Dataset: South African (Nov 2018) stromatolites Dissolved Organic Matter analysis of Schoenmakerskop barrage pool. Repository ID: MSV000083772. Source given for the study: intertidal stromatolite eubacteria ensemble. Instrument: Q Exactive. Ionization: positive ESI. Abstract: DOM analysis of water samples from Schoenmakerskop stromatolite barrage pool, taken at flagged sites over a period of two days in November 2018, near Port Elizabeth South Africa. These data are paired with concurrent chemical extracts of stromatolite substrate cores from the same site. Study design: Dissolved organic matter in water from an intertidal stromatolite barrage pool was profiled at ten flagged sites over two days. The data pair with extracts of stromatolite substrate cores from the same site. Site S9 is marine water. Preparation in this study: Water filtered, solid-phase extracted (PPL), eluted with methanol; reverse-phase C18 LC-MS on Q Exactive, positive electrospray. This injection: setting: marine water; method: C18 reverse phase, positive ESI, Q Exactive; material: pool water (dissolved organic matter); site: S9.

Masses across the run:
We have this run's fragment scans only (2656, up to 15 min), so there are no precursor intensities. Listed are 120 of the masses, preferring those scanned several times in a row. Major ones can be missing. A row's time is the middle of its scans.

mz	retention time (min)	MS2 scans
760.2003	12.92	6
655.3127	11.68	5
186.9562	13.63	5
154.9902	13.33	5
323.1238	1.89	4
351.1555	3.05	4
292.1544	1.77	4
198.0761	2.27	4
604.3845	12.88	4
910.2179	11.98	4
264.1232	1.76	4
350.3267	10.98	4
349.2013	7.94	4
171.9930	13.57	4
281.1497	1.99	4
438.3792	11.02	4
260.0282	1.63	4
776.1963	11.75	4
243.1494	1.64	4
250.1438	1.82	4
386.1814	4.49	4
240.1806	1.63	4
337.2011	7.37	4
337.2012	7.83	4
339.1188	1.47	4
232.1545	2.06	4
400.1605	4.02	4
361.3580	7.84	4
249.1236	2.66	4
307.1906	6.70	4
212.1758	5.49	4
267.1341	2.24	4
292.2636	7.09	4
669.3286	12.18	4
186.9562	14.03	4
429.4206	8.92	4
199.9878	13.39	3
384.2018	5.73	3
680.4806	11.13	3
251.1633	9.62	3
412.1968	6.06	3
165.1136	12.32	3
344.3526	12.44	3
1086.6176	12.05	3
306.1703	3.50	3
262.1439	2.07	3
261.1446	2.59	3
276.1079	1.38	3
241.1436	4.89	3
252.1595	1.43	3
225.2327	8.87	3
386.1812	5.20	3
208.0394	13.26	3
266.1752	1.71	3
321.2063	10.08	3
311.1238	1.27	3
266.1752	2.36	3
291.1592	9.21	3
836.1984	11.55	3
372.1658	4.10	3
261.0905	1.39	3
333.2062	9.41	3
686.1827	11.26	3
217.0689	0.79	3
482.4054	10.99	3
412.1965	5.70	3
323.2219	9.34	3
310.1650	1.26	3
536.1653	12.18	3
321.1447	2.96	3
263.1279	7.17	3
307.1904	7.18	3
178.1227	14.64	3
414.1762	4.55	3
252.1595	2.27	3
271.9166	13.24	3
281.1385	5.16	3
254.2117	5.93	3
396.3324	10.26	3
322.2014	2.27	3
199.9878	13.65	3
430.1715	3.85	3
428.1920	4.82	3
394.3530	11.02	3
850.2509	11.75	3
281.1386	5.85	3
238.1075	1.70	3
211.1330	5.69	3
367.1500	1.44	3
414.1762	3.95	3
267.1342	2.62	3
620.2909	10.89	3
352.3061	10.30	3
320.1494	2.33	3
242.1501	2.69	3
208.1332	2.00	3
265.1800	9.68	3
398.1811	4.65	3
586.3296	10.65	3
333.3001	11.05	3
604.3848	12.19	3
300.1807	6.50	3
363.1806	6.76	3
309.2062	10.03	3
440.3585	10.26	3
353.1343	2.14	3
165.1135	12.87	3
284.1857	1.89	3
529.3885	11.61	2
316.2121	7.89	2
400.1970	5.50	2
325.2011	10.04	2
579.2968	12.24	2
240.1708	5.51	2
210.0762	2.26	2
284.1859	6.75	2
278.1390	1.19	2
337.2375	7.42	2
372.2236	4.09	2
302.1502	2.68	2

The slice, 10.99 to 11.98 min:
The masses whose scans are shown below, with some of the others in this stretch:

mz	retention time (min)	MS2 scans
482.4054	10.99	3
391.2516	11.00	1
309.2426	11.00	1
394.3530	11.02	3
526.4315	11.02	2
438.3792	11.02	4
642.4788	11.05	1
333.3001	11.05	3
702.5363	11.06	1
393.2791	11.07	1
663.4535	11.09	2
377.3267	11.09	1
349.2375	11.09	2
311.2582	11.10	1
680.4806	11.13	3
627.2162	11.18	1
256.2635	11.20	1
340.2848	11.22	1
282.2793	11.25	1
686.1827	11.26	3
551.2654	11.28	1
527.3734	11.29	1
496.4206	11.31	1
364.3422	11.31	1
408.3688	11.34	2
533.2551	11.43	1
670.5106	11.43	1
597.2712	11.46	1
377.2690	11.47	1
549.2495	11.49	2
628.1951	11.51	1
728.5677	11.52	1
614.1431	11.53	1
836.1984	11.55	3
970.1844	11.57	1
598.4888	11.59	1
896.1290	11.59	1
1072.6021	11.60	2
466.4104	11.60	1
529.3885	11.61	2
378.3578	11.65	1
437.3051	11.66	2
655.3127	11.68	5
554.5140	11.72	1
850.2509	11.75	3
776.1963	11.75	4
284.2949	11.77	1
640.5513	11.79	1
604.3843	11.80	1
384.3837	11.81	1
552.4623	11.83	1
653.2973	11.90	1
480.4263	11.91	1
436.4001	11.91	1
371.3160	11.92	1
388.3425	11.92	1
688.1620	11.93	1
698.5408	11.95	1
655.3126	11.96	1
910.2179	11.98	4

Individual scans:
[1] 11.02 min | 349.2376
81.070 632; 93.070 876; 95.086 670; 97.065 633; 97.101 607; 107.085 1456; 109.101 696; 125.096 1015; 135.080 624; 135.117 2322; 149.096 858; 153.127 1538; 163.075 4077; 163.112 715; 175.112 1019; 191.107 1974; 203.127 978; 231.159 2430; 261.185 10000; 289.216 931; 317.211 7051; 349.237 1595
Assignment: Likely formula C21H32O4 ([M+H]+, ion C21H33O4+).
Annotated peaks: m/z 81.070 C6H9+; m/z 93.070 C7H9+; m/z 95.086 C7H11+; m/z 97.065 C6H9O+; m/z 97.101 C7H13+; m/z 107.085 C8H11+; m/z 109.101 C8H13+; m/z 125.096 C8H13O+; m/z 135.080 C9H11O+; m/z 135.117 C10H15+; m/z 149.096 C10H13O+; m/z 153.127 C10H17O+; m/z 163.075 C10H11O2+; m/z 163.112 C11H15O+; m/z 175.112 C12H15O+; m/z 191.107 C12H15O2+; m/z 203.127 C10H19O4+; m/z 231.159 C12H23O4+; m/z 261.185 C17H25O2+ (C4H8O2 lost); m/z 289.216 C19H29O2+ (C2H4O2 lost); m/z 317.211 C20H29O3+ (CH4O lost); m/z 349.237 C21H33O4+ (precursor)

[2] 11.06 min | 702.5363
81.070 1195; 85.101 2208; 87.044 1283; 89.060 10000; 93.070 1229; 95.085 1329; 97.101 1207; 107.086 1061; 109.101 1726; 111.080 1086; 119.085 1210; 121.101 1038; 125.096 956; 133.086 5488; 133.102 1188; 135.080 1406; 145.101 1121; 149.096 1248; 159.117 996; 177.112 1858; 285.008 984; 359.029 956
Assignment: Best ion formula, uncertain: C35H76NO12+.
Candidates for C35H72O12 [M+NH4]+, with the chance of each: CCCCCCCCCCCCCOCCOCCOCCOCCOCCOCCOCCOCCOCCOCCOCCO (0.15); not listed (0.85)
Annotated peaks: m/z 81.070 C6H9+; m/z 85.101 C6H13+; m/z 87.044 C4H7O2+; m/z 89.060 C4H9O2+; m/z 93.070 C7H9+; m/z 95.085 C7H11+; m/z 97.101 C7H13+; m/z 107.086 C8H11+; m/z 109.101 C8H13+; m/z 111.080 C7H11O+; m/z 119.085 C9H11+; m/z 121.101 C9H13+; m/z 125.096 C8H13O+; m/z 133.086 C6H13O3+; m/z 133.102 C10H13+; m/z 135.080 C9H11O+; m/z 145.101 C11H13+; m/z 149.096 C10H13O+; m/z 159.117 C12H15+; m/z 177.112 C8H17O4+

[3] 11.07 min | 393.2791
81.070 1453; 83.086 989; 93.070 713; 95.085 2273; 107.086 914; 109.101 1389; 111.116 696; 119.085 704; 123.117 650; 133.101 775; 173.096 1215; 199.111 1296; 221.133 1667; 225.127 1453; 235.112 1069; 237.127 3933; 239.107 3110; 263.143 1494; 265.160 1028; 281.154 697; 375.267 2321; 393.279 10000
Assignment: Ion formula C27H37O2+; adduct and structure open.
Annotated peaks: m/z 81.070 C6H9+; m/z 83.086 C6H11+; m/z 93.070 C7H9+; m/z 95.085 C7H11+; m/z 107.086 C8H11+; m/z 109.101 C8H13+; m/z 111.116 C8H15+; m/z 119.085 C9H11+; m/z 123.117 C9H15+; m/z 133.101 C10H13+; m/z 173.096 C12H13O+; m/z 199.111 C14H15O+; m/z 221.133 C17H17+; m/z 225.127 C16H17O+; m/z 235.112 C17H15O+; m/z 237.127 C17H17O+; m/z 239.107 C16H15O2+; m/z 263.143 C19H19O+; m/z 281.154 C19H21O2+; m/z 393.279 C27H37O2+ (precursor)

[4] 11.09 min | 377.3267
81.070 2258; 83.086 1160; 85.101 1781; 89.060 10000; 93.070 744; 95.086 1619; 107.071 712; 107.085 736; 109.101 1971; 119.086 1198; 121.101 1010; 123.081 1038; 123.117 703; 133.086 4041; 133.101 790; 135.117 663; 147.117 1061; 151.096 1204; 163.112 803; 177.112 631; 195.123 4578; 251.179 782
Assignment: Likely formula C21H44O5 ([M+H]+, ion C21H45O5+). Class: Organooxygen compounds.
Candidates for C21H44O5 [M+H]+, with the chance of each: 2-[2-[2-(2-tridecoxyethoxy)ethoxy]ethoxy]ethanol, CCCCCCCCCCCCCOCCOCCOCCOCCO (0.51); not listed (0.49)
Annotated peaks: m/z 81.070 C6H9+; m/z 83.086 C6H11+; m/z 85.101 C6H13+; m/z 93.070 C7H9+; m/z 95.086 C7H11+; m/z 107.071 C4H11O3+; m/z 107.085 C8H11+; m/z 109.101 C8H13+; m/z 119.086 C9H11+; m/z 121.101 C9H13+; m/z 123.081 C8H11O+; m/z 123.117 C9H15+; m/z 133.101 C10H13+; m/z 135.117 C10H15+; m/z 147.117 C11H15+; m/z 151.096 C6H15O4+; m/z 163.112 C11H15O+; m/z 195.123 C8H19O5+

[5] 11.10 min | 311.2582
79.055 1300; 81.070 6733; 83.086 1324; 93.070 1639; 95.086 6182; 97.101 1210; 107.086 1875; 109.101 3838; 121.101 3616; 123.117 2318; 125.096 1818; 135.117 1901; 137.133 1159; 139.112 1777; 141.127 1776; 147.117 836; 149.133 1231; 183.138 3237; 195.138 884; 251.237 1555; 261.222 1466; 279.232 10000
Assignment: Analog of FA 18:2;O; mass difference +14.0157, +CH2. Formula C19H34O3, [M+H]+. The scaffold is a hypothesis.
Annotated peaks: m/z 79.055 C6H7+; m/z 81.070 C6H9+; m/z 83.086 C6H11+; m/z 93.070 C7H9+; m/z 95.086 C7H11+; m/z 97.101 C7H13+; m/z 107.086 C8H11+; m/z 109.101 C8H13+; m/z 121.101 C9H13+; m/z 123.117 C9H15+; m/z 125.096 C8H13O+; m/z 135.117 C10H15+; m/z 137.133 C10H17+; m/z 139.112 C9H15O+; m/z 141.127 C9H17O+; m/z 147.117 C11H15+; m/z 149.133 C11H17+; m/z 195.138 C12H19O2+; m/z 251.237 C17H31O+ (C2H4O2 lost); m/z 261.222 C18H29O+; m/z 279.232 C18H31O2+ (CH4O lost)

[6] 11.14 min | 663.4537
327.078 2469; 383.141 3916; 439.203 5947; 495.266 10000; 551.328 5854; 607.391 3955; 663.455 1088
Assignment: [M+H]+ of Tris(2,4-di-tert-butylphenyl)phosphate (C42H63O4P); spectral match. CC(C)(C)c1ccc(OP(=O)(Oc2ccc(C(C)(C)C)cc2C(C)(C)C)Oc2ccc(C(C)(C)C)cc2C(C)(C)C)c(C(C)(C)C)c1.
Annotated peaks: m/z 383.141 C22H24O4P+; m/z 439.203 C26H32O4P+; m/z 495.266 C30H40O4P+; m/z 551.328 C34H48O4P+; m/z 607.391 C38H56O4P+ (C4H8 lost); m/z 663.455 C42H64O4P+ (precursor)

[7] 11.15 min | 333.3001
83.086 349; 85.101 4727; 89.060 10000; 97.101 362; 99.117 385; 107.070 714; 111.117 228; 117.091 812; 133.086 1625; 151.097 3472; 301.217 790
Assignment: Ion formula C19H41O4+; adduct and structure open.
Annotated peaks: m/z 85.101 C6H13+; m/z 107.070 C4H11O3+; m/z 117.091 C6H13O2+; m/z 151.097 C6H15O4+

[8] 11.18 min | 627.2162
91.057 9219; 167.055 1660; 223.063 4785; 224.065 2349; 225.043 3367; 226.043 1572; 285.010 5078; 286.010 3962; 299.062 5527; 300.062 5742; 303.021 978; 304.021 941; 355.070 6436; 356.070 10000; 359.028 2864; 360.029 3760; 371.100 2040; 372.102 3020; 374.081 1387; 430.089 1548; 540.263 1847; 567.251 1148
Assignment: Likely siloxane background ion.

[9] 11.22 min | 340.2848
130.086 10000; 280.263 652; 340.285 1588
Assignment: Ion formula C20H38NO3+; adduct and structure open.
Annotated peaks: m/z 130.086 C6H12NO2+; m/z 280.263 C18H34NO+ (C2H4O2 lost); m/z 340.285 C20H38NO3+ (precursor)

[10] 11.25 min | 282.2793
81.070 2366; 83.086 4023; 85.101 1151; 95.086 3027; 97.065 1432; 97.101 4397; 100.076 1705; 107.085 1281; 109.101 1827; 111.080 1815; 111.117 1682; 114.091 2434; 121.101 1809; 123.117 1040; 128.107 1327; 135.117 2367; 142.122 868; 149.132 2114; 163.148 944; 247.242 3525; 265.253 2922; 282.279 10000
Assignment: Ion formula C18H36NO+; adduct and structure open. May be an in-source fragment.
Annotated peaks: m/z 81.070 C6H9+; m/z 83.086 C6H11+; m/z 85.101 C6H13+; m/z 95.086 C7H11+; m/z 97.065 C6H9O+; m/z 97.101 C7H13+; m/z 100.076 C5H10NO+; m/z 107.085 C8H11+; m/z 109.101 C8H13+; m/z 111.080 C7H11O+; m/z 111.117 C8H15+; m/z 114.091 C6H12NO+; m/z 121.101 C9H13+; m/z 123.117 C9H15+; m/z 128.107 C7H14NO+; m/z 135.117 C10H15+; m/z 142.122 C8H16NO+; m/z 149.132 C11H17+; m/z 247.242 C18H31+ (H2O + NH3 lost); m/z 265.253 C18H33O+ (NH3 lost); m/z 282.279 C18H36NO+ (precursor)

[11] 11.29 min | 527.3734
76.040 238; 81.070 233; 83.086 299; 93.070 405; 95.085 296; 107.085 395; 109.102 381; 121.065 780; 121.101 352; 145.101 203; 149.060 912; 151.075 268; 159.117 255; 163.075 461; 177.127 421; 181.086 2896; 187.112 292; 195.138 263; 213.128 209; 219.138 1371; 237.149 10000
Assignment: Best ion formula, uncertain: C33H51O5+.
Annotated peaks: m/z 93.070 C7H9+; m/z 121.065 C8H9O+; m/z 149.060 C9H9O2+; m/z 163.075 C10H11O2+; m/z 177.127 C12H17O+; m/z 181.086 C10H13O3+; m/z 219.138 C14H19O2+; m/z 237.149 C14H21O3+

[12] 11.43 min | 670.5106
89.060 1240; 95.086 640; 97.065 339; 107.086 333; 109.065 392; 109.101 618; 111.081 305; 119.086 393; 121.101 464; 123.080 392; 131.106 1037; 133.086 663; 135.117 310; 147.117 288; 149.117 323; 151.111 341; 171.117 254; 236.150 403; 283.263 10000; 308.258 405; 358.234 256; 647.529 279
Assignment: Best ion formula, uncertain: C34H72NO11+.
Annotated peaks: m/z 89.060 C4H9O2+; m/z 95.086 C7H11+; m/z 109.101 C8H13+; m/z 121.101 C9H13+; m/z 131.106 C7H15O2+; m/z 133.086 C6H13O3+; m/z 283.263 C18H35O2+; m/z 308.258 C19H34NO2+

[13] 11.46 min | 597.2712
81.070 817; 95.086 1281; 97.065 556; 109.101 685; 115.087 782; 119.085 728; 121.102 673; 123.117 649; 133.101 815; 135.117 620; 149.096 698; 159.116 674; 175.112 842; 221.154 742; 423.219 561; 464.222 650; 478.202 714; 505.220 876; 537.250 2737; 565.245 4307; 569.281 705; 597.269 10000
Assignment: Best ion formula, uncertain: C34H37N4O6+. Class: Tetrapyrroles and derivatives.
Annotated peaks: m/z 81.070 C6H9+; m/z 95.086 C7H11+; m/z 97.065 C6H9O+; m/z 109.101 C8H13+; m/z 115.087 C5H11N2O+; m/z 119.085 C9H11+; m/z 121.102 C9H13+; m/z 123.117 C9H15+; m/z 133.101 C10H13+; m/z 135.117 C10H15+; m/z 149.096 C10H13O+; m/z 159.116 C12H15+; m/z 175.112 C12H15O+; m/z 221.154 C14H21O2+; m/z 423.219 C27H27N4O+; m/z 464.222 C31H30NO3+; m/z 478.202 C31H28NO4+; m/z 505.220 C28H31N3O6+•; m/z 537.250 C32H33N4O4+ (C2H4O2 lost); m/z 565.245 C33H33N4O5+ (CH4O lost); m/z 597.269 C34H37N4O6+ (precursor)

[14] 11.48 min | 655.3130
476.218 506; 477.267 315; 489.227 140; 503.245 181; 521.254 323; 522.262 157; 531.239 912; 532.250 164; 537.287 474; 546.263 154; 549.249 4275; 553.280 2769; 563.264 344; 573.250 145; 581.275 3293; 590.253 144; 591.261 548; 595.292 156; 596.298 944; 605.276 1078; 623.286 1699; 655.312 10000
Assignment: Likely formula C37H42N4O7 ([M+H]+, ion C37H43N4O7+). Class: Tetrapyrroles and derivatives.
Candidates for C37H42N4O7 [M+H]+, with the chance of each: C=Cc1c2[nH]c(c1C)C=C1NC(=C(C(=O)C(=O)OC)c3[nH]c(c(C)c3C(=O)OC)C=c3[nH]c(c(C)c3CC)=C2)C(CCC(=O)OC)C1C (0.13); C=Cc1c(C)c2cc3[nH]c(cc4nc(c(CC(=O)OC)c5nc(cc1[nH]2)C(C)=C5C(=O)OC)C(CCC(=O)OC)C4C)c(C)c3CCO (0.08); not listed (0.79)
Annotated peaks: m/z 476.218 C27H30N3O5+; m/z 503.245 C32H31N4O2+; m/z 531.239 C32H35O7+; m/z 549.249 C33H33N4O4+; m/z 553.280 C33H37N4O4+; m/z 563.264 C34H35N4O4+ (C3H8O3 lost); m/z 581.275 C34H37N4O5+ (C3H6O2 lost); m/z 596.298 C35H40N4O5+•; m/z 605.276 C36H37N4O5+; m/z 623.286 C36H39N4O6+ (CH4O lost); m/z 655.312 C37H43N4O7+ (precursor)

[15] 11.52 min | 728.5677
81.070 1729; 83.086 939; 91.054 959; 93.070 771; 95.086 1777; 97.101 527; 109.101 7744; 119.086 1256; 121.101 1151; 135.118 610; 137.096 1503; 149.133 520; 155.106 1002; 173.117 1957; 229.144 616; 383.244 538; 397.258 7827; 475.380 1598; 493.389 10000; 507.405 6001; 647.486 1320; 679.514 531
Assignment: Likely formula C41H74O9 ([M+NH4]+, ion C41H78NO9+).
Annotated peaks: m/z 81.070 C6H9+; m/z 83.086 C6H11+; m/z 91.054 C7H7+; m/z 93.070 C7H9+; m/z 95.086 C7H11+; m/z 97.101 C7H13+; m/z 109.101 C8H13+; m/z 119.086 C9H11+; m/z 121.101 C9H13+; m/z 135.118 C10H15+; m/z 137.096 C9H13O+; m/z 149.133 C11H17+; m/z 155.106 C9H15O2+; m/z 173.117 C9H17O3+; m/z 229.144 C12H21O4+; m/z 397.258 C22H37O6+; m/z 493.389 C30H53O5+; m/z 507.405 C31H55O5+; m/z 647.486 C39H67O7+; m/z 679.514 C40H71O8+

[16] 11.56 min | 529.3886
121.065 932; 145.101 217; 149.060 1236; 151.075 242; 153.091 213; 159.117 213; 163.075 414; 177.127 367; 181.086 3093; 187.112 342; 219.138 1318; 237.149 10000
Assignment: Best ion formula, uncertain: C33H53O5+.
Annotated peaks: m/z 121.065 C8H9O+; m/z 149.060 C9H9O2+; m/z 163.075 C10H11O2+; m/z 181.086 C10H13O3+; m/z 219.138 C14H19O2+; m/z 237.149 C14H21O3+

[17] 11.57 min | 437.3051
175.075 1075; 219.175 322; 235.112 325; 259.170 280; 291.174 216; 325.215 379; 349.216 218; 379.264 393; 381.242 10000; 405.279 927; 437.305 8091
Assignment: Ion formula C29H41O3+; adduct and structure open.
Annotated peaks: m/z 175.075 C11H11O2+; m/z 381.242 C25H33O3+ (C4H8 lost); m/z 405.279 C28H37O2+ (CH4O lost); m/z 437.305 C29H41O3+ (precursor)

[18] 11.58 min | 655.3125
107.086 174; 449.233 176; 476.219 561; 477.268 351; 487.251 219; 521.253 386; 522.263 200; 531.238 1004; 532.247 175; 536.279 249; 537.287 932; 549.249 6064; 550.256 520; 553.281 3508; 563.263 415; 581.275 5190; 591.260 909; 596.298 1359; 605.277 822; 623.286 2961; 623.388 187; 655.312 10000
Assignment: Likely formula C37H42N4O7 ([M+H]+, ion C37H43N4O7+). Class: Tetrapyrroles and derivatives.
Candidates for C37H42N4O7 [M+H]+, with the chance of each: C=Cc1c2[nH]c(c1C)C=C1NC(=C(C(=O)C(=O)OC)c3[nH]c(c(C)c3C(=O)OC)C=c3[nH]c(c(C)c3CC)=C2)C(CCC(=O)OC)C1C (0.13); C=Cc1c(C)c2cc3[nH]c(cc4nc(c(CC(=O)OC)c5nc(cc1[nH]2)C(C)=C5C(=O)OC)C(CCC(=O)OC)C4C)c(C)c3CCO (0.08); not listed (0.79)
Annotated peaks: m/z 476.219 C27H30N3O5+; m/z 531.238 C32H35O7+; m/z 536.279 C35H38NO4+; m/z 549.249 C33H33N4O4+; m/z 550.256 C30H36N3O7+; m/z 553.281 C33H37N4O4+; m/z 581.275 C34H37N4O5+ (C3H6O2 lost); m/z 591.260 C35H35N4O5+; m/z 596.298 C35H40N4O5+•; m/z 605.277 C36H37N4O5+; m/z 623.286 C36H39N4O6+ (CH4O lost); m/z 655.312 C37H43N4O7+ (precursor)

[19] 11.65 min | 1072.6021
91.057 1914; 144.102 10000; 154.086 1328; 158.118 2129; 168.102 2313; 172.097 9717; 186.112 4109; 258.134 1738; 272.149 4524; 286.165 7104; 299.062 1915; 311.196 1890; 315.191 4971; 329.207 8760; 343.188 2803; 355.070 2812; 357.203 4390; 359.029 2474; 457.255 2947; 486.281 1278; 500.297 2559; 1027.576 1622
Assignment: Likely formula C50H82N6O18 ([M+NH4]+, ion C50H86N7O18+). Class: Peptidomimetics.
Annotated peaks: m/z 144.102 C7H14NO2+; m/z 154.086 C8H12NO2+; m/z 158.118 C8H16NO2+; m/z 168.102 C9H14NO2+; m/z 172.097 C8H14NO3+; m/z 186.112 C9H16NO3+; m/z 272.149 C13H22NO5+; m/z 286.165 C14H24NO5+; m/z 299.062 C10H11N4O7+; m/z 311.196 C16H27N2O4+; m/z 315.191 C15H27N2O5+; m/z 329.207 C16H29N2O5+; m/z 343.188 C17H23N6O2+

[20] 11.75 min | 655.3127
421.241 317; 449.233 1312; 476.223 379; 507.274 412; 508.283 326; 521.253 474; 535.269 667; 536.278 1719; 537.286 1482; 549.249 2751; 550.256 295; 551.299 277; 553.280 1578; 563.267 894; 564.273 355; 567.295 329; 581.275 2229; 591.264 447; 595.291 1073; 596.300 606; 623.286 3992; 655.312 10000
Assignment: Likely formula C37H42N4O7 ([M+H]+, ion C37H43N4O7+). Class: Tetrapyrroles and derivatives.
Candidates for C37H42N4O7 [M+H]+, with the chance of each: C=Cc1c2[nH]c(c1C)C=C1NC(=C(C(=O)C(=O)OC)c3[nH]c(c(C)c3C(=O)OC)C=c3[nH]c(c(C)c3CC)=C2)C(CCC(=O)OC)C1C (0.07); C=Cc1c(C)c2cc3[nH]c(cc4nc(c(CC(=O)OC)c5nc(cc1[nH]2)C(C)=C5C(=O)OC)C(CCC(=O)OC)C4C)c(C)c3CCO (0.06); not listed (0.87)
Annotated peaks: m/z 476.223 C32H30NO3+; m/z 537.286 C33H37N4O3+; m/z 549.249 C33H33N4O4+; m/z 550.256 C30H36N3O7+; m/z 553.280 C33H37N4O4+; m/z 564.273 C36H38NO5+ (CH5N3O2 lost); m/z 581.275 C34H37N4O5+ (C3H6O2 lost); m/z 595.291 C35H39N4O5+ (C2H4O2 lost); m/z 623.286 C36H39N4O6+ (CH4O lost); m/z 655.312 C37H43N4O7+ (precursor)

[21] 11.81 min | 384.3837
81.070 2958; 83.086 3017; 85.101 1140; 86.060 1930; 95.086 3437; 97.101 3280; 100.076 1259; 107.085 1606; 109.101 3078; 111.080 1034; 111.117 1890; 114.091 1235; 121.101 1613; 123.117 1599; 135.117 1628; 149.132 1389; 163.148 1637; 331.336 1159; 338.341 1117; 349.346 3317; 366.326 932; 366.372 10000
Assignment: Ion formula C24H50NO2+; adduct and structure open. Class: Fatty Acyls.
Annotated peaks: m/z 81.070 C6H9+; m/z 83.086 C6H11+; m/z 85.101 C6H13+; m/z 86.060 C4H8NO+; m/z 95.086 C7H11+; m/z 97.101 C7H13+; m/z 100.076 C5H10NO+; m/z 107.085 C8H11+; m/z 109.101 C8H13+; m/z 111.080 C7H11O+; m/z 111.117 C8H15+; m/z 114.091 C6H12NO+; m/z 121.101 C9H13+; m/z 123.117 C9H15+; m/z 135.117 C10H15+; m/z 149.132 C11H17+; m/z 163.148 C12H19+; m/z 331.336 C24H43+ (2 H2O + NH3 lost); m/z 338.341 C22H44NO+ (C2H6O lost); m/z 349.346 C24H45O+ (H2O + NH3 lost); m/z 366.372 C24H48NO+ (H2O lost)

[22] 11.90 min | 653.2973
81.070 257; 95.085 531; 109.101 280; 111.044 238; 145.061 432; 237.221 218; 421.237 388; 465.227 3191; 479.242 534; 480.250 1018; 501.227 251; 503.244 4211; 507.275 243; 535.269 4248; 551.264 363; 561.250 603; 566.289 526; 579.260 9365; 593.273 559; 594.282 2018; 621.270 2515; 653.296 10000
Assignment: Likely formula C37H40N4O7 ([M+H]+, ion C37H41N4O7+). Class: Tetrapyrroles and derivatives.
Candidates for C37H40N4O7 [M+H]+, with the chance of each: C=Cc1c(C)c2cc3nc(c4c5nc(cc6[nH]c(cc1[nH]2)c(C)c6CC)C(C)=C5C(=O)OC4(OC)C(=O)OC)C(CCC(=O)OC)C3C (0.30); C=Cc1c2[nH]c(c1C)C=C1N=C(C(=C(O)C(=O)OC)C3=NC(=CC4=NC(=C2)C(C)=C4CC)C(C)=C3C(=O)OC)C(CCC(=O)OC)C1C (0.24); CCC1=C(C=O)c2cc3[nH]c(cc4nc(c5c6[nH]c(cc1n2)c(C)c6C(=O)C5(OC)C(=O)OC)C(CCC(=O)OC)C4C)c(C)c3CC (in silico) (0.03); not listed (0.43)
Annotated peaks: m/z 95.085 C7H11+; m/z 145.061 C5H9N2O3+; m/z 421.237 C27H33O4+; m/z 480.250 C27H34N3O5+; m/z 561.250 C34H33N4O4+ (C3H8O3 lost); m/z 566.289 C36H40NO5+ (CHN3O2 lost); m/z 579.260 C34H35N4O5+ (C3H6O2 lost); m/z 594.282 C35H38N4O5+•; m/z 621.270 C36H37N4O6+ (CH4O lost); m/z 653.296 C37H41N4O7+ (precursor)

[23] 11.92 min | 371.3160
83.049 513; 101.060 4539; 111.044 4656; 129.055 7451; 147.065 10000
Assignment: Di(2-ethylhexyl) adipate, C22H42O4, [M+H]+, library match (level 2). SMILES CCCCC(CC)COC(=O)CCCCC(=O)OCC(CC)CCCC.
Annotated peaks: m/z 101.060 C5H9O2+; m/z 111.044 C6H7O2+; m/z 129.055 C6H9O3+; m/z 147.065 C6H11O4+

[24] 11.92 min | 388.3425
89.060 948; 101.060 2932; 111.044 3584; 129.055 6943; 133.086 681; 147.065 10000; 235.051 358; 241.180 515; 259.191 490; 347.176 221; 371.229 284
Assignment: Appears at about the same time as scan 23, and together they fit one molecule, C22H42O4, as [M+H]+ there and [M+NH4]+ here. [M+NH4]+ of C22H42O4: Di(2-ethylhexyl) adipate, CCCCC(CC)COC(=O)CCCCC(=O)OCC(CC)CCCC. Class: Fatty Acyls.
Candidates for C22H42O4 [M+NH4]+, with the chance of each: Di(2-ethylhexyl) adipate, CCCCC(CC)COC(=O)CCCCC(=O)OCC(CC)CCCC (0.91); not listed (0.09)
Annotated peaks: m/z 101.060 C5H9O2+; m/z 111.044 C6H7O2+; m/z 129.055 C6H9O3+; m/z 147.065 C6H11O4+; m/z 259.191 C14H27O4+ from *OC(=O)CCCCC(=O)OCC(CC)CCCC

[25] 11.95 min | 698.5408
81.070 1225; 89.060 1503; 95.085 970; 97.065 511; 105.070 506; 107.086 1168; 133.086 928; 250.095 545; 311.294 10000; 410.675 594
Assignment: Likely formula C36H72O11 ([M+NH4]+, ion C36H76NO11+). Class: Fatty Acyls.
Candidates for C36H72O11 [M+NH4]+, with the chance of each: CCCCCCCCCCCCCCCCCC(=O)OCCOCCOCCOCCOCCOCCOCCOCCOCCO (0.49); not listed (0.51)
Annotated peaks: m/z 81.070 C6H9+; m/z 89.060 C4H9O2+; m/z 95.085 C7H11+; m/z 97.065 C6H9O+; m/z 105.070 C8H9+; m/z 107.086 C8H11+; m/z 133.086 C6H13O3+; m/z 311.294 C20H39O2+

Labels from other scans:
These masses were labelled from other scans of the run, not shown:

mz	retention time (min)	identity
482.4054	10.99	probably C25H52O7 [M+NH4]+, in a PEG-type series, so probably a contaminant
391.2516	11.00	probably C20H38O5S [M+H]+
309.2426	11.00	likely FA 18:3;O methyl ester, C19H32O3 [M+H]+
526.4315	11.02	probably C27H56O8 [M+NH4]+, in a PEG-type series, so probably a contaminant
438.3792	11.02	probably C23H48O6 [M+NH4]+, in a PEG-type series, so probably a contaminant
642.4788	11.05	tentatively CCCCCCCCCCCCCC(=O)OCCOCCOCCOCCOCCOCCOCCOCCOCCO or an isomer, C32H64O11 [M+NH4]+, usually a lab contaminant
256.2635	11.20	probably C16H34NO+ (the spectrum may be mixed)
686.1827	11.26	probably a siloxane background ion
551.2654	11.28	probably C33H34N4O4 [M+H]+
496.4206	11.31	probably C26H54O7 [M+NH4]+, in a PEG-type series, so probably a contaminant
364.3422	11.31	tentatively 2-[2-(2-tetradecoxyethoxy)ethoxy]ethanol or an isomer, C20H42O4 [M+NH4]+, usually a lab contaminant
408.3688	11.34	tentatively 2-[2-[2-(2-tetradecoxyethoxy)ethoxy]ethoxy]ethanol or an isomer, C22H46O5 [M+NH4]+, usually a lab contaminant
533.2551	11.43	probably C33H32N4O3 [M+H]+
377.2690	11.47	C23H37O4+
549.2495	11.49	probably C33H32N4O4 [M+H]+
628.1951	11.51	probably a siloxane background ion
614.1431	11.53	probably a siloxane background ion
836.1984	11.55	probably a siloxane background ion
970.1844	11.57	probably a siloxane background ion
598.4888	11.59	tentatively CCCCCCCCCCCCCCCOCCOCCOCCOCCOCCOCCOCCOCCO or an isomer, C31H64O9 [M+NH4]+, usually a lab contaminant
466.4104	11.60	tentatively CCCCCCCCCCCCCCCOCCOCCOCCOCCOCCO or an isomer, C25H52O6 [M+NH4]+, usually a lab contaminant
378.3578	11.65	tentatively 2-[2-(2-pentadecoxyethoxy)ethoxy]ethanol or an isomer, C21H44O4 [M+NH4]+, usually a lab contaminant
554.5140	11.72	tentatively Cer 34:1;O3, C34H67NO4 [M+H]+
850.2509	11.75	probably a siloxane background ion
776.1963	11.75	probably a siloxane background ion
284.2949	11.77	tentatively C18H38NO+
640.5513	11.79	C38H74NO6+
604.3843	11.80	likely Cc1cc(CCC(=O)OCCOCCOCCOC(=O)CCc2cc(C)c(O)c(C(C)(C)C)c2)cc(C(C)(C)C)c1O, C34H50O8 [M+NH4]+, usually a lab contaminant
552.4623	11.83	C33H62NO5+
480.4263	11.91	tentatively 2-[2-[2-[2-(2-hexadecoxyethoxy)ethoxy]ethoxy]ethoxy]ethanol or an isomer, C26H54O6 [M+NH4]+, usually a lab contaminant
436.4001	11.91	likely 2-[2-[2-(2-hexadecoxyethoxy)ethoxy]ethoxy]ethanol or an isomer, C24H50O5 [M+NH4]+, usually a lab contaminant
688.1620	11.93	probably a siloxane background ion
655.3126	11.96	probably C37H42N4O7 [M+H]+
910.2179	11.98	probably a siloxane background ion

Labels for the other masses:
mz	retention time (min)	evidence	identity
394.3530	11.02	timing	probably [M+NH4]+ of the molecule that gives 377.3267 (C21H44O5)
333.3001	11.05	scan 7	C19H41O4+
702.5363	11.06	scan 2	tentatively C35H76NO12+
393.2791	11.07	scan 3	C27H37O2+
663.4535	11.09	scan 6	putatively Tris(2,4-di-tert-butylphenyl)phosphate, C42H63O4P [M+H]+, usually a lab contaminant
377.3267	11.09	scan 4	probably C21H44O5 [M+H]+
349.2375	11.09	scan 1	probably C21H32O4 [M+H]+
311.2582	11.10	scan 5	probably C19H34O3 [M+H]+
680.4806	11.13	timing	probably [M+NH4]+ of the molecule that gives 663.4535 (putatively Tris(2,4-di-tert-butylphenyl)phosphate), usually a lab contaminant
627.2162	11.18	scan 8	probably a siloxane background ion
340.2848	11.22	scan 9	C20H38NO3+
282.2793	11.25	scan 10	C18H36NO+
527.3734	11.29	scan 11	tentatively C33H51O5+
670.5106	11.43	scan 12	tentatively C34H72NO11+
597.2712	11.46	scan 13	tentatively C34H37N4O6+
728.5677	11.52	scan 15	probably C41H74O9 [M+NH4]+
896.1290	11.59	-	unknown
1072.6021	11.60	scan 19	probably C50H82N6O18 [M+NH4]+
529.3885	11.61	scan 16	tentatively C33H53O5+
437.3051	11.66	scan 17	C29H41O3+
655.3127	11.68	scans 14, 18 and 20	probably C37H42N4O7 [M+H]+
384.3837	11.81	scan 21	C24H50NO2+
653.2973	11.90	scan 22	probably C37H40N4O7 [M+H]+
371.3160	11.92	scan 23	putatively Di(2-ethylhexyl) adipate, C22H42O4 [M+H]+, usually a lab contaminant
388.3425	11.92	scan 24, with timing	probably [M+NH4]+ of the molecule that gives 371.3160 (putatively Di(2-ethylhexyl) adipate), usually a lab contaminant
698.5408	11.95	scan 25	probably C36H72O11 [M+NH4]+

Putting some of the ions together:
- At 11.09 min, 2 masses probably come from one molecule, putatively Tris(2,4-di-tert-butylphenyl)phosphate (C42H63O4P), usually a lab contaminant: 663.4535 [M+H]+ and 680.4806 [M+NH4]+.
- At 11.09 min, 2 masses probably come from one molecule, C21H44O5: 377.3267 [M+H]+ and 394.3530 [M+NH4]+.
- At 11.92 min, 2 masses probably come from one molecule, putatively Di(2-ethylhexyl) adipate (C22H42O4), usually a lab contaminant: 371.3160 [M+H]+ and 388.3425 [M+NH4]+.